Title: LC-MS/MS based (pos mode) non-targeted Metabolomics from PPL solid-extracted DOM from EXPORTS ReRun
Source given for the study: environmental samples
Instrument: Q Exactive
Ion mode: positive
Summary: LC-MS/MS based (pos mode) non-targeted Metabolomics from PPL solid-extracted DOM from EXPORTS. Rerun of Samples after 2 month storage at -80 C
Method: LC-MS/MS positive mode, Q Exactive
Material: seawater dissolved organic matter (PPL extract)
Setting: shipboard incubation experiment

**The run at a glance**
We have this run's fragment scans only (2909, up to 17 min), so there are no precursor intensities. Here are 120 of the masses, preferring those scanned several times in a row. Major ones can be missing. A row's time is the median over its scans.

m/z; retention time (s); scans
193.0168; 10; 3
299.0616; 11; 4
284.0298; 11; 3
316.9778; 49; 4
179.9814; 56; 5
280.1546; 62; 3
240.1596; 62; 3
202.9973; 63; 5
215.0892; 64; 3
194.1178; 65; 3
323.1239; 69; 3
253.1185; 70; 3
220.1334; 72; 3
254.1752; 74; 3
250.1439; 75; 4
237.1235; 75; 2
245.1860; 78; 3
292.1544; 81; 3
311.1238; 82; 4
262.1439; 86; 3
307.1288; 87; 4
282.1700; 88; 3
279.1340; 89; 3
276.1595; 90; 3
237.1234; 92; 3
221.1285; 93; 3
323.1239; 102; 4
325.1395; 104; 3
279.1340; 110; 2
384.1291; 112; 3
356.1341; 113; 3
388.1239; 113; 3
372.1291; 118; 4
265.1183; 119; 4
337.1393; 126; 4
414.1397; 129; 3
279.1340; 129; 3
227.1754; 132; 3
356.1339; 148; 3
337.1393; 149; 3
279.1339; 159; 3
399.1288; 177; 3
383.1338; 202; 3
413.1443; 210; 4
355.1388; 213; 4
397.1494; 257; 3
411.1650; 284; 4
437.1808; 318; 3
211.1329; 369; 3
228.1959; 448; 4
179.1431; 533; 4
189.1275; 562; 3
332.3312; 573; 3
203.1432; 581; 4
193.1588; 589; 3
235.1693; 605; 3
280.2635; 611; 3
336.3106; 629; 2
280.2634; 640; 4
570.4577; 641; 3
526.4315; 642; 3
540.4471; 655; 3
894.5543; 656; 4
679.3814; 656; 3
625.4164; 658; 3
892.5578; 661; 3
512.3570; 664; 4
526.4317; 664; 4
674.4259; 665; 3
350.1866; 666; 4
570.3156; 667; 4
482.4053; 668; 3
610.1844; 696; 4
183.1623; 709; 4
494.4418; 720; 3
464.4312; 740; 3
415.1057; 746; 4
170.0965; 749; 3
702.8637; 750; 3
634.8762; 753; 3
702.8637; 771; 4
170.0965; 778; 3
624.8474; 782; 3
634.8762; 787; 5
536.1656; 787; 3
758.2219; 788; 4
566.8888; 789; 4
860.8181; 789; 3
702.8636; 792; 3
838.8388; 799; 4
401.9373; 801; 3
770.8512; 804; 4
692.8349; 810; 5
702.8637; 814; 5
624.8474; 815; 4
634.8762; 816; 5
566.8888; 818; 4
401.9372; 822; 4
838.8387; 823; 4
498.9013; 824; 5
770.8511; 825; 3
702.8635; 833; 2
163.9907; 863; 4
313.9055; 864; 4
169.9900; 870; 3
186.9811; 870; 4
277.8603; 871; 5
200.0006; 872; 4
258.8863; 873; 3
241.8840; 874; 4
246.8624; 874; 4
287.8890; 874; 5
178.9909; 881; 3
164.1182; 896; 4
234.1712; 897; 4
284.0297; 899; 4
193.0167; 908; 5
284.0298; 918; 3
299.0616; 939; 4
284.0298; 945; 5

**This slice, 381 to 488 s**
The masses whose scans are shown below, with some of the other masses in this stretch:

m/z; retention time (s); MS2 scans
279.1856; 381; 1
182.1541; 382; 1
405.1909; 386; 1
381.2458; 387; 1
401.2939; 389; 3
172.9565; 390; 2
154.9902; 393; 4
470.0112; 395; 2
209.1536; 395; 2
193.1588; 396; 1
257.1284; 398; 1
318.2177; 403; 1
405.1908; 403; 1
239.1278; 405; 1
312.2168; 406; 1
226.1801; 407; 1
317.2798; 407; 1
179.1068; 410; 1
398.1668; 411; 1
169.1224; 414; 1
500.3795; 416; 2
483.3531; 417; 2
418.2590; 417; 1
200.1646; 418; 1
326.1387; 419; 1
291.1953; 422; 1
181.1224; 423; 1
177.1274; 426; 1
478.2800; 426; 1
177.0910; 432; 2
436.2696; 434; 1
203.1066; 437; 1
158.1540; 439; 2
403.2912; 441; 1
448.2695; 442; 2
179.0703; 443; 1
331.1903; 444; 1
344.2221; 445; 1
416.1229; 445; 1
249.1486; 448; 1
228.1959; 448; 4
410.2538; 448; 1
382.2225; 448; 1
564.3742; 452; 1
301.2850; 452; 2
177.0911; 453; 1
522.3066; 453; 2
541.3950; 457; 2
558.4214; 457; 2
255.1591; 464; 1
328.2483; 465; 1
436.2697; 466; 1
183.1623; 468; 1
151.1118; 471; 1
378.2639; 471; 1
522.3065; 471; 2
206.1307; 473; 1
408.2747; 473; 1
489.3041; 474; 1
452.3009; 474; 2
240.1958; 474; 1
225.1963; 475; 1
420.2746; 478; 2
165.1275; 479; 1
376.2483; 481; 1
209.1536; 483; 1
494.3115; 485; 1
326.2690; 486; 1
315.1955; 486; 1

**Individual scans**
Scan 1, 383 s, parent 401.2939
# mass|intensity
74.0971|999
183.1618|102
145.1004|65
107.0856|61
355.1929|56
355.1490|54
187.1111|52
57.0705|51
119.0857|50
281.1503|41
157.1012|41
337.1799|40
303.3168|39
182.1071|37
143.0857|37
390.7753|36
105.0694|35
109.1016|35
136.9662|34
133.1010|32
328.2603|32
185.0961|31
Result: Fragments with one fitting formula: 107.0856 C8H11+, 74.0971 C4H12N+.

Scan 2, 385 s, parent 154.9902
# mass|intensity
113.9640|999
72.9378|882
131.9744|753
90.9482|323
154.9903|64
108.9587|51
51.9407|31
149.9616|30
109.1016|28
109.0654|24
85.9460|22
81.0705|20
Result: Reads as inorganic or metal-containing ion. Estimated probability 0.80.

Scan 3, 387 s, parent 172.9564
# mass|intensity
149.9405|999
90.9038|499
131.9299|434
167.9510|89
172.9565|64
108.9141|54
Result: Reads as inorganic or metal-containing ion. Estimated probability 0.80.

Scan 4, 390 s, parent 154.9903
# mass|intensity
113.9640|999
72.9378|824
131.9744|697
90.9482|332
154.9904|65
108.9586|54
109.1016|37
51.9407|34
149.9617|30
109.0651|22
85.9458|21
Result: Reads as inorganic or metal-containing ion. Estimated probability 0.80.

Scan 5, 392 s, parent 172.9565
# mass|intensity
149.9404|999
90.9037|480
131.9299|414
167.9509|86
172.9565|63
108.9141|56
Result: Reads as inorganic or metal-containing ion. Estimated probability 0.80.

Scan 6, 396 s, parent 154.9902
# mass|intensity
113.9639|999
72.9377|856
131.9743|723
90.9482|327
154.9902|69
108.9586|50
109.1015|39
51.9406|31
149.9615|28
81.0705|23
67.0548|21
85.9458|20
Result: Reads as inorganic or metal-containing ion. Estimated probability 0.80.

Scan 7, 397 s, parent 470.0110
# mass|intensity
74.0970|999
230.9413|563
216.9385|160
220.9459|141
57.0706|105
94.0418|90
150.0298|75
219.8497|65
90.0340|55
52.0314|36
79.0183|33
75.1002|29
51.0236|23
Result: Fragments with one fitting formula: 150.0298 C6H4N3O2+, 90.0340 C6H4N+, 74.0970 C4H12N+.

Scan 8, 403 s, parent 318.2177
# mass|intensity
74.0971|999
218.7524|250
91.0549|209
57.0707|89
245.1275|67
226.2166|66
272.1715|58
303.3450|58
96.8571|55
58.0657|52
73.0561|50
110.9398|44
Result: Fragments with one fitting formula: 91.0549 C7H7+, 58.0657 C3H8N+.

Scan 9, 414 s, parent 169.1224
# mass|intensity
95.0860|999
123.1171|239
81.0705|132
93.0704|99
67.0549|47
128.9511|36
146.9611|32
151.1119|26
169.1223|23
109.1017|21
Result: Ion formula C10H17O2+; adduct and structure open. Estimated probability 1.00.
Assigned peaks:
169.1223 precursor
123.1171 C9H15+ loss of CH2O2
95.0860 C7H11+ loss of C3H6O2
93.0704 C7H9+ loss of C3H8O2
81.0705 C6H9+ loss of C4H8O2
67.0549 C5H7+ loss of C5H10O2

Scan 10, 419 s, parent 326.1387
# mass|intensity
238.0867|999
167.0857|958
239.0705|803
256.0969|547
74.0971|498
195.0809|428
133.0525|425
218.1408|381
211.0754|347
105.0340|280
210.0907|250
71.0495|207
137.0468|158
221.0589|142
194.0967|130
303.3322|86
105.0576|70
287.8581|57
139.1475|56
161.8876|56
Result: Ion formula C19H20NO4+; adduct and structure open. Estimated probability 0.99.
Assigned peaks:
256.0969 C15H14NO3+ loss of C4H6O
239.0705 C15H11O3+ loss of C4H9NO
238.0867 C15H12NO2+ loss of C4H8O2
211.0754 C14H11O2+ loss of C5H9NO2
195.0809 C14H11O+ loss of C5H9NO3
194.0967 C14H12N+ loss of C5H8O4
167.0857 C13H11+ loss of C6H9NO4
137.0468 C7H7NO2+•
133.0525 C8H7NO+•
105.0340 C7H5O+
74.0971 C4H12N+
71.0495 C4H7O+

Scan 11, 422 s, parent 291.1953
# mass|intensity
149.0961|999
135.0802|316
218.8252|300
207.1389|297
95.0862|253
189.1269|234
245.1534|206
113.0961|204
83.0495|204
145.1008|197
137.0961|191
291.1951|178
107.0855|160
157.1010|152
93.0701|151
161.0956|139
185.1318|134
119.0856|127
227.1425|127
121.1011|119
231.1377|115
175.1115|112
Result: Ion formula C18H27O3+; adduct and structure open. Estimated probability 1.00.
Assigned peaks:
291.1951 precursor
245.1534 C16H21O2+ loss of C2H6O
231.1377 C15H19O2+ loss of C3H8O
207.1389 C13H19O2+ loss of C5H8O
189.1269 C13H17O+ loss of C5H10O2
175.1115 C12H15O+ loss of C6H12O2
161.0956 C11H13O+ loss of C7H14O2
157.1010 C12H13+ loss of C6H14O3
149.0961 C10H13O+ loss of C8H14O2
145.1008 C11H13+ loss of C7H14O3
137.0961 C9H13O+ loss of C9H14O2
135.0802 C9H11O+ loss of C9H16O2
121.1011 C9H13+ loss of C9H14O3
119.0856 C9H11+ loss of C9H16O3
113.0961 C7H13O+ loss of C11H14O2
107.0855 C8H11+ loss of C10H16O3
95.0862 C7H11+ loss of C11H16O3
93.0701 C7H9+ loss of C11H18O3
83.0495 C5H7O+

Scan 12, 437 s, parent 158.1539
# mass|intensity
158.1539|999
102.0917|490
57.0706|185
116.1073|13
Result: Ion C9H20NO+, likely [M+H]+ of C9H19NO; structure open. Estimated probability 0.98.
Assigned peaks:
158.1539 precursor
102.0917 C5H12NO+ loss of C4H8
57.0706 C4H9+ loss of C5H11NO

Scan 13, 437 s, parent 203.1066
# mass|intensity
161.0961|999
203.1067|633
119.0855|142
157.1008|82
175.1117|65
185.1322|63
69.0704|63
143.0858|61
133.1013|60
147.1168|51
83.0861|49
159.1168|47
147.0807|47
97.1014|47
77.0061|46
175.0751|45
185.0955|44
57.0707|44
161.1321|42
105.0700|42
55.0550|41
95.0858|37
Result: Ion formula C13H15O2+; adduct and structure open. Estimated probability 1.00.
Assigned peaks:
203.1067 precursor
175.1117 C12H15O+ loss of CO
175.0751 C11H11O2+ loss of C2H4
161.0961 C11H13O+ loss of C2H2O
159.1168 C12H15+ loss of CO2
157.1008 C12H13+ loss of CH2O2
147.1168 C11H15+ loss of C2O2
147.0807 C10H11O+ loss of C3H4O
143.0858 C11H11+ loss of C2H4O2
133.1013 C10H13+ loss of C3H2O2
119.0855 C9H11+ loss of C4H4O2
105.0700 C8H9+ loss of C5H6O2
83.0861 C6H11+ loss of C7H4O2
69.0704 C5H9+ loss of C8H6O2
57.0707 C4H9+ loss of C9H6O2
55.0550 C4H7+ loss of C9H8O2

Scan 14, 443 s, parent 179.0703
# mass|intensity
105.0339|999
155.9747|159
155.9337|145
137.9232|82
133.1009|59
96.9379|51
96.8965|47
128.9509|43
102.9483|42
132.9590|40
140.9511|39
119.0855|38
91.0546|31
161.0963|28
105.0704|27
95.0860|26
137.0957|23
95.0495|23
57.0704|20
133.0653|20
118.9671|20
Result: Ion C10H11O3+, likely [M+H]+ of C10H10O3; structure open. Estimated probability 0.78.
Ranked candidates for C10H10O3 [M+H]+:
Ethyl benzoylformate, CCOC(=O)C(=O)c1ccccc1: 14%
not listed: 86%
Assigned peaks:
105.0339 C7H5O+ loss of C3H6O2

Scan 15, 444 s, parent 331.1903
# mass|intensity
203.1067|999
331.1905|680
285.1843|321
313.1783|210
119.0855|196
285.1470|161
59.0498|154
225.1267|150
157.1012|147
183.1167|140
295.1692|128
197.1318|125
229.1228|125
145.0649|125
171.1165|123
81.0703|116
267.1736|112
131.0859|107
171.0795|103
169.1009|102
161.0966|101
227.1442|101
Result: Ion formula C20H27O4+; adduct and structure open. Estimated probability 0.99.
Assigned peaks:
331.1905 precursor
295.1692 C20H23O2+ loss of 2 H2O
229.1228 C15H17O2+ loss of C5H10O2
227.1442 C16H19O+ loss of C4H8O3
203.1067 C13H15O2+ loss of C7H12O2
183.1167 C14H15+ loss of C6H12O4
171.1165 C13H15+ loss of C7H12O4
169.1009 C13H13+ loss of C7H14O4
161.0966 C11H13O+ loss of C9H14O3
157.1012 C12H13+ loss of C8H14O4
145.0649 C10H9O+ loss of C10H18O3
131.0859 C10H11+
119.0855 C9H11+
81.0703 C6H9+
59.0498 C3H7O+

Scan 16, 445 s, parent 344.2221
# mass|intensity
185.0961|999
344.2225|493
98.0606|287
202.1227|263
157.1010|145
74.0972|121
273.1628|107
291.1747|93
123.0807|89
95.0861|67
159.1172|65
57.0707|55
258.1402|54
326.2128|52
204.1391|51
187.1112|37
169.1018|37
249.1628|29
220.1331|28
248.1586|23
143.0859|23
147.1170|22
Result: Ion formula probably C21H30NO3+. Estimated probability 0.85.
Assigned peaks:
344.2225 precursor
326.2128 C21H28NO2+ loss of H2O
291.1747 C21H23O+ loss of 2 H2O + NH3
204.1391 C13H18NO+ loss of C8H12O2
202.1227 C13H16NO+ loss of C8H14O2
185.0961 C13H13O+ loss of C8H17NO2
159.1172 C12H15+ loss of C9H15NO3
157.1010 C12H13+ loss of C9H17NO3
123.0807 C8H11O+
98.0606 C5H8NO+
95.0861 C7H11+
74.0972 C4H12N+
57.0707 C4H9+

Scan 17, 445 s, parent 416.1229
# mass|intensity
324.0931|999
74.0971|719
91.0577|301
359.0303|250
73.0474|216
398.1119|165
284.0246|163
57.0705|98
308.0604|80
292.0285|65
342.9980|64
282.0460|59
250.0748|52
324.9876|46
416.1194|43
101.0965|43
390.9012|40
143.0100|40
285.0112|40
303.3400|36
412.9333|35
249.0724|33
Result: Fragments with one fitting formula: 74.0971 C4H12N+, 57.0705 C4H9+.

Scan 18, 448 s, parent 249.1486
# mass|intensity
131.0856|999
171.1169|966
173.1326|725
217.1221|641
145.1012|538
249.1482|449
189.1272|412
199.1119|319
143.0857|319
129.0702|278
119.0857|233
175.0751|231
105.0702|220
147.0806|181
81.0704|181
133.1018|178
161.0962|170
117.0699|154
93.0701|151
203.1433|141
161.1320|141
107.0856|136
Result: Ion C15H21O3+, likely [M+H]+ of C15H20O3; structure open. Estimated probability 0.73.
Assigned peaks:
249.1482 precursor
217.1221 C14H17O2+ loss of CH4O
203.1433 C14H19O+ loss of CH2O2
199.1119 C14H15O+
189.1272 C13H17O+ loss of C2H4O2
175.0751 C11H11O2+ loss of C4H10O
173.1326 C13H17+ loss of C2H4O3
171.1169 C13H15+ loss of C2H6O3
161.1320 C12H17+ loss of C3H4O3
161.0962 C11H13O+ loss of C4H8O2
147.0806 C10H11O+ loss of C5H10O2
145.1012 C11H13+ loss of C4H8O3
143.0857 C11H11+ loss of C4H10O3
133.1018 C10H13+ loss of C5H8O3
131.0856 C10H11+ loss of C5H10O3
129.0702 C10H9+ loss of C5H12O3
119.0857 C9H11+ loss of C6H10O3
117.0699 C9H9+ loss of C6H12O3
107.0856 C8H11+ loss of C7H10O3
105.0702 C8H9+ loss of C7H12O3
93.0701 C7H9+ loss of C8H12O3
81.0704 C6H9+ loss of C9H12O3

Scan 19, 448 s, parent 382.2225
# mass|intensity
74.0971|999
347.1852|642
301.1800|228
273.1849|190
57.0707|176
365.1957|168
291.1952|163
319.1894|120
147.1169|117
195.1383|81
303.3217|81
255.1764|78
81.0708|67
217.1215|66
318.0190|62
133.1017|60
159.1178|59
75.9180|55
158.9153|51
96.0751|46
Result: Ion formula C20H32NO6+; adduct and structure open. Estimated probability 1.00.
Assigned peaks:
365.1957 C20H29O6+ loss of NH3
347.1852 C20H27O5+ loss of H2O + NH3
301.1800 C19H25O3+
273.1849 C18H25O2+ loss of C2H7NO4
195.1383 C12H19O2+ loss of C8H13NO4
159.1178 C12H15+
147.1169 C11H15+
133.1017 C10H13+
81.0708 C6H9+
57.0707 C4H9+

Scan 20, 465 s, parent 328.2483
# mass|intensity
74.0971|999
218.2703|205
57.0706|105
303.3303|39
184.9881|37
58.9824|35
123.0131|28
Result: Ion formula C18H34NO4+; adduct and structure open. Estimated probability 0.97.
Assigned peaks:
74.0971 C4H12N+
57.0706 C4H9+

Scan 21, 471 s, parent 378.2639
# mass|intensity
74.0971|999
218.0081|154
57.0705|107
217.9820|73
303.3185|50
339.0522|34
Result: Ion formula C22H36NO4+; adduct and structure open. Estimated probability 0.99.
Assigned peaks:
74.0971 C4H12N+
57.0705 C4H9+

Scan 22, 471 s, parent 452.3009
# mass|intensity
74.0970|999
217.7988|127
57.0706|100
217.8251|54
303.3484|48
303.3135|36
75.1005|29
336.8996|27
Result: Ranked ion formulas (unconfirmed): C25H42NO6+ 0.19. Fragments with one fitting formula: 74.0970 C4H12N+.

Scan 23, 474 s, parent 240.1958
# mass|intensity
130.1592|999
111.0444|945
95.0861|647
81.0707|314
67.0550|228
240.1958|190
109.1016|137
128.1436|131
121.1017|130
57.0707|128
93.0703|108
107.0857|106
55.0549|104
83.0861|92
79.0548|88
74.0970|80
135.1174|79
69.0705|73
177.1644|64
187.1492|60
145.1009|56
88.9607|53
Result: Ion formula C14H26NO2+; adduct and structure open. Estimated probability 0.99.
Assigned peaks:
240.1958 precursor
187.1492 C14H19+ loss of 2 H2O + NH3
177.1644 C13H21+ loss of CH5NO2
145.1009 C11H13+
135.1174 C10H15+ loss of C4H11NO2
121.1017 C9H13+ loss of C5H13NO2
111.0444 C6H7O2+ loss of C8H19N
109.1016 C8H13+ loss of C6H13NO2
107.0857 C8H11+ loss of C6H15NO2
95.0861 C7H11+ loss of C7H15NO2
93.0703 C7H9+ loss of C7H17NO2
83.0861 C6H11+ loss of C8H15NO2
81.0707 C6H9+ loss of C8H17NO2
79.0548 C6H7+ loss of C8H19NO2
69.0705 C5H9+ loss of C9H17NO2
67.0550 C5H7+ loss of C9H19NO2
57.0707 C4H9+ loss of C10H17NO2
55.0549 C4H7+ loss of C10H19NO2

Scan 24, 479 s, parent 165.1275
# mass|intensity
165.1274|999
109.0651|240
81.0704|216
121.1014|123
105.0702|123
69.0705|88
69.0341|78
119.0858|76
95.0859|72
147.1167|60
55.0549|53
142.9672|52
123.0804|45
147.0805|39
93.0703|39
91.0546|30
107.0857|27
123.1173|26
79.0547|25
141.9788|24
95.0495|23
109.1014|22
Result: Ion formula C11H17O+; adduct and structure open. Estimated probability 1.00.
Assigned peaks:
165.1274 precursor
147.1167 C11H15+ loss of H2O
123.1173 C9H15+ loss of C2H2O
123.0804 C8H11O+ loss of C3H6
121.1014 C9H13+ loss of C2H4O
119.0858 C9H11+ loss of C2H6O
109.1014 C8H13+ loss of C3H4O
109.0651 C7H9O+ loss of C4H8
107.0857 C8H11+ loss of C3H6O
105.0702 C8H9+ loss of C3H8O
95.0859 C7H11+ loss of C4H6O
95.0495 C6H7O+ loss of C5H10
93.0703 C7H9+ loss of C4H8O
91.0546 C7H7+ loss of C4H10O
81.0704 C6H9+ loss of C5H8O
79.0547 C6H7+ loss of C5H10O
69.0705 C5H9+ loss of C6H8O
69.0341 C4H5O+ loss of C7H12
55.0549 C4H7+ loss of C7H10O

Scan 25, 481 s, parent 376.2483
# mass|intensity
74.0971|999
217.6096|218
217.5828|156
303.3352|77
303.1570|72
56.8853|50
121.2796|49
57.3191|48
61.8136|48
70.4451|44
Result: Ion C22H34NO4+, likely [M+H]+ of C22H33NO4; structure open. Estimated probability 0.86.
Assigned peaks:
74.0971 C4H12N+

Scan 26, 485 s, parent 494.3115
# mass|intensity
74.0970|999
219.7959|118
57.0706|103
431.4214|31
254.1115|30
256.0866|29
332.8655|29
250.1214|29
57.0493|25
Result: Ion formula probably C27H44NO7+. This ion alone may not settle the call. Estimated probability 0.58.
Assigned peaks:
74.0970 C4H12N+
57.0706 C4H9+

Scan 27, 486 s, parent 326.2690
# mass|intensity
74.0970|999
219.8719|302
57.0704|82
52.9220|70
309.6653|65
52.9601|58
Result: Ion formula C19H36NO3+; adduct and structure open. Estimated probability 0.97.
Assigned peaks:
74.0970 C4H12N+
57.0704 C4H9+

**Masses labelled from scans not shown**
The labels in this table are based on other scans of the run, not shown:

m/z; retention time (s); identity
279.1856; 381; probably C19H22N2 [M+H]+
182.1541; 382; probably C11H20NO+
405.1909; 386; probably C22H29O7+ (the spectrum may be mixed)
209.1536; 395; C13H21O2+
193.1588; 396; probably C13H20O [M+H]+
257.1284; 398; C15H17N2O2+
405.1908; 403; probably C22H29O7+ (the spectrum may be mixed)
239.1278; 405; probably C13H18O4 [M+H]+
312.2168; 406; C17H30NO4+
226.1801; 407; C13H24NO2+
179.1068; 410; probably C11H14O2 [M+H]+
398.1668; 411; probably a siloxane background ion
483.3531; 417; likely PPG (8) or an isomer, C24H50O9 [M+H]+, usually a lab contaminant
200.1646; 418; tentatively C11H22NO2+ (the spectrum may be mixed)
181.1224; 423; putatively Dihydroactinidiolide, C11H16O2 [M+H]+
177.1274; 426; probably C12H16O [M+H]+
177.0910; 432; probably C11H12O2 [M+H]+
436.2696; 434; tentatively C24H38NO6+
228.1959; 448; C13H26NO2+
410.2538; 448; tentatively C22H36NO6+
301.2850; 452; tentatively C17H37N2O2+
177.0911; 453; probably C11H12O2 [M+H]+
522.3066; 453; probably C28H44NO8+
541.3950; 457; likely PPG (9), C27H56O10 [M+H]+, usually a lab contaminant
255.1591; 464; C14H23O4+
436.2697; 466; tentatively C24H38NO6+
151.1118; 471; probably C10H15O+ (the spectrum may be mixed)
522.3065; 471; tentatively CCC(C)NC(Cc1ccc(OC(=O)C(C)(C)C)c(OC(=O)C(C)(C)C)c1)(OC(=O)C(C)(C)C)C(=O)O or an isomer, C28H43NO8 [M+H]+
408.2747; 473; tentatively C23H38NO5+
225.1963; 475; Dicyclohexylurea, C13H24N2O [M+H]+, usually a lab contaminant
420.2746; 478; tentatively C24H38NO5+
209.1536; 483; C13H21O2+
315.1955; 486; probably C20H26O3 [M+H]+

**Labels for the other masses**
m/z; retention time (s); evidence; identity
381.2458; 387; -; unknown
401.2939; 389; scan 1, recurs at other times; unknown (perhaps background, or a peak's tail)
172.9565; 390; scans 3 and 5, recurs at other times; probably an inorganic or metal-containing ion (perhaps background, or a peak's tail)
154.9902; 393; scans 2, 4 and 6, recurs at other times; probably an inorganic or metal-containing ion (perhaps background, or a peak's tail)
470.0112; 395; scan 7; unknown
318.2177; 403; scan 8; unknown
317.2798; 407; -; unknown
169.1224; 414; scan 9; C10H17O2+
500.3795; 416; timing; probably [M+NH4]+ of the molecule that gives 483.3531 (likely PPG (8) or an isomer), usually a lab contaminant
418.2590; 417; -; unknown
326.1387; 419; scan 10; C19H20NO4+
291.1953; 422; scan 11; C18H27O3+
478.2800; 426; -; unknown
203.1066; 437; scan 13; C13H15O2+
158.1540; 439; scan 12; probably C9H19NO [M+H]+
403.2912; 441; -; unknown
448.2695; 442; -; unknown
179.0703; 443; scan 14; probably C10H10O3 [M+H]+
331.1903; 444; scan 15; C20H27O4+
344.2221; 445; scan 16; tentatively C21H30NO3+
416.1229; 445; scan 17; unknown
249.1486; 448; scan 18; probably C15H20O3 [M+H]+
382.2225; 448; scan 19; C20H32NO6+
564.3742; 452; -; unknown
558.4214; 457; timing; probably [M+NH4]+ of the molecule that gives 541.3950 (likely PPG (9)), usually a lab contaminant
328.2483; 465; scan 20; C18H34NO4+
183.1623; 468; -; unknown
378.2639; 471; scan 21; C22H36NO4+
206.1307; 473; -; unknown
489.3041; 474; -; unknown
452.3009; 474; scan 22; unknown
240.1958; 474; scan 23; C14H26NO2+
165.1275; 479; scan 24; C11H17O+
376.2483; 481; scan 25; probably C22H33NO4 [M+H]+
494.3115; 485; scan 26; tentatively C27H44NO7+
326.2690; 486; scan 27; C19H36NO3+

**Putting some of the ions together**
- At 417 s, 2 masses probably come from one molecule, likely PPG (8) or an isomer (C24H50O9), usually a lab contaminant: 483.3531 [M+H]+ and 500.3795 [M+NH4]+.
- At 457 s, 2 masses probably come from one molecule, likely PPG (9) (C27H56O10), usually a lab contaminant: 541.3950 [M+H]+ and 558.4214 [M+NH4]+.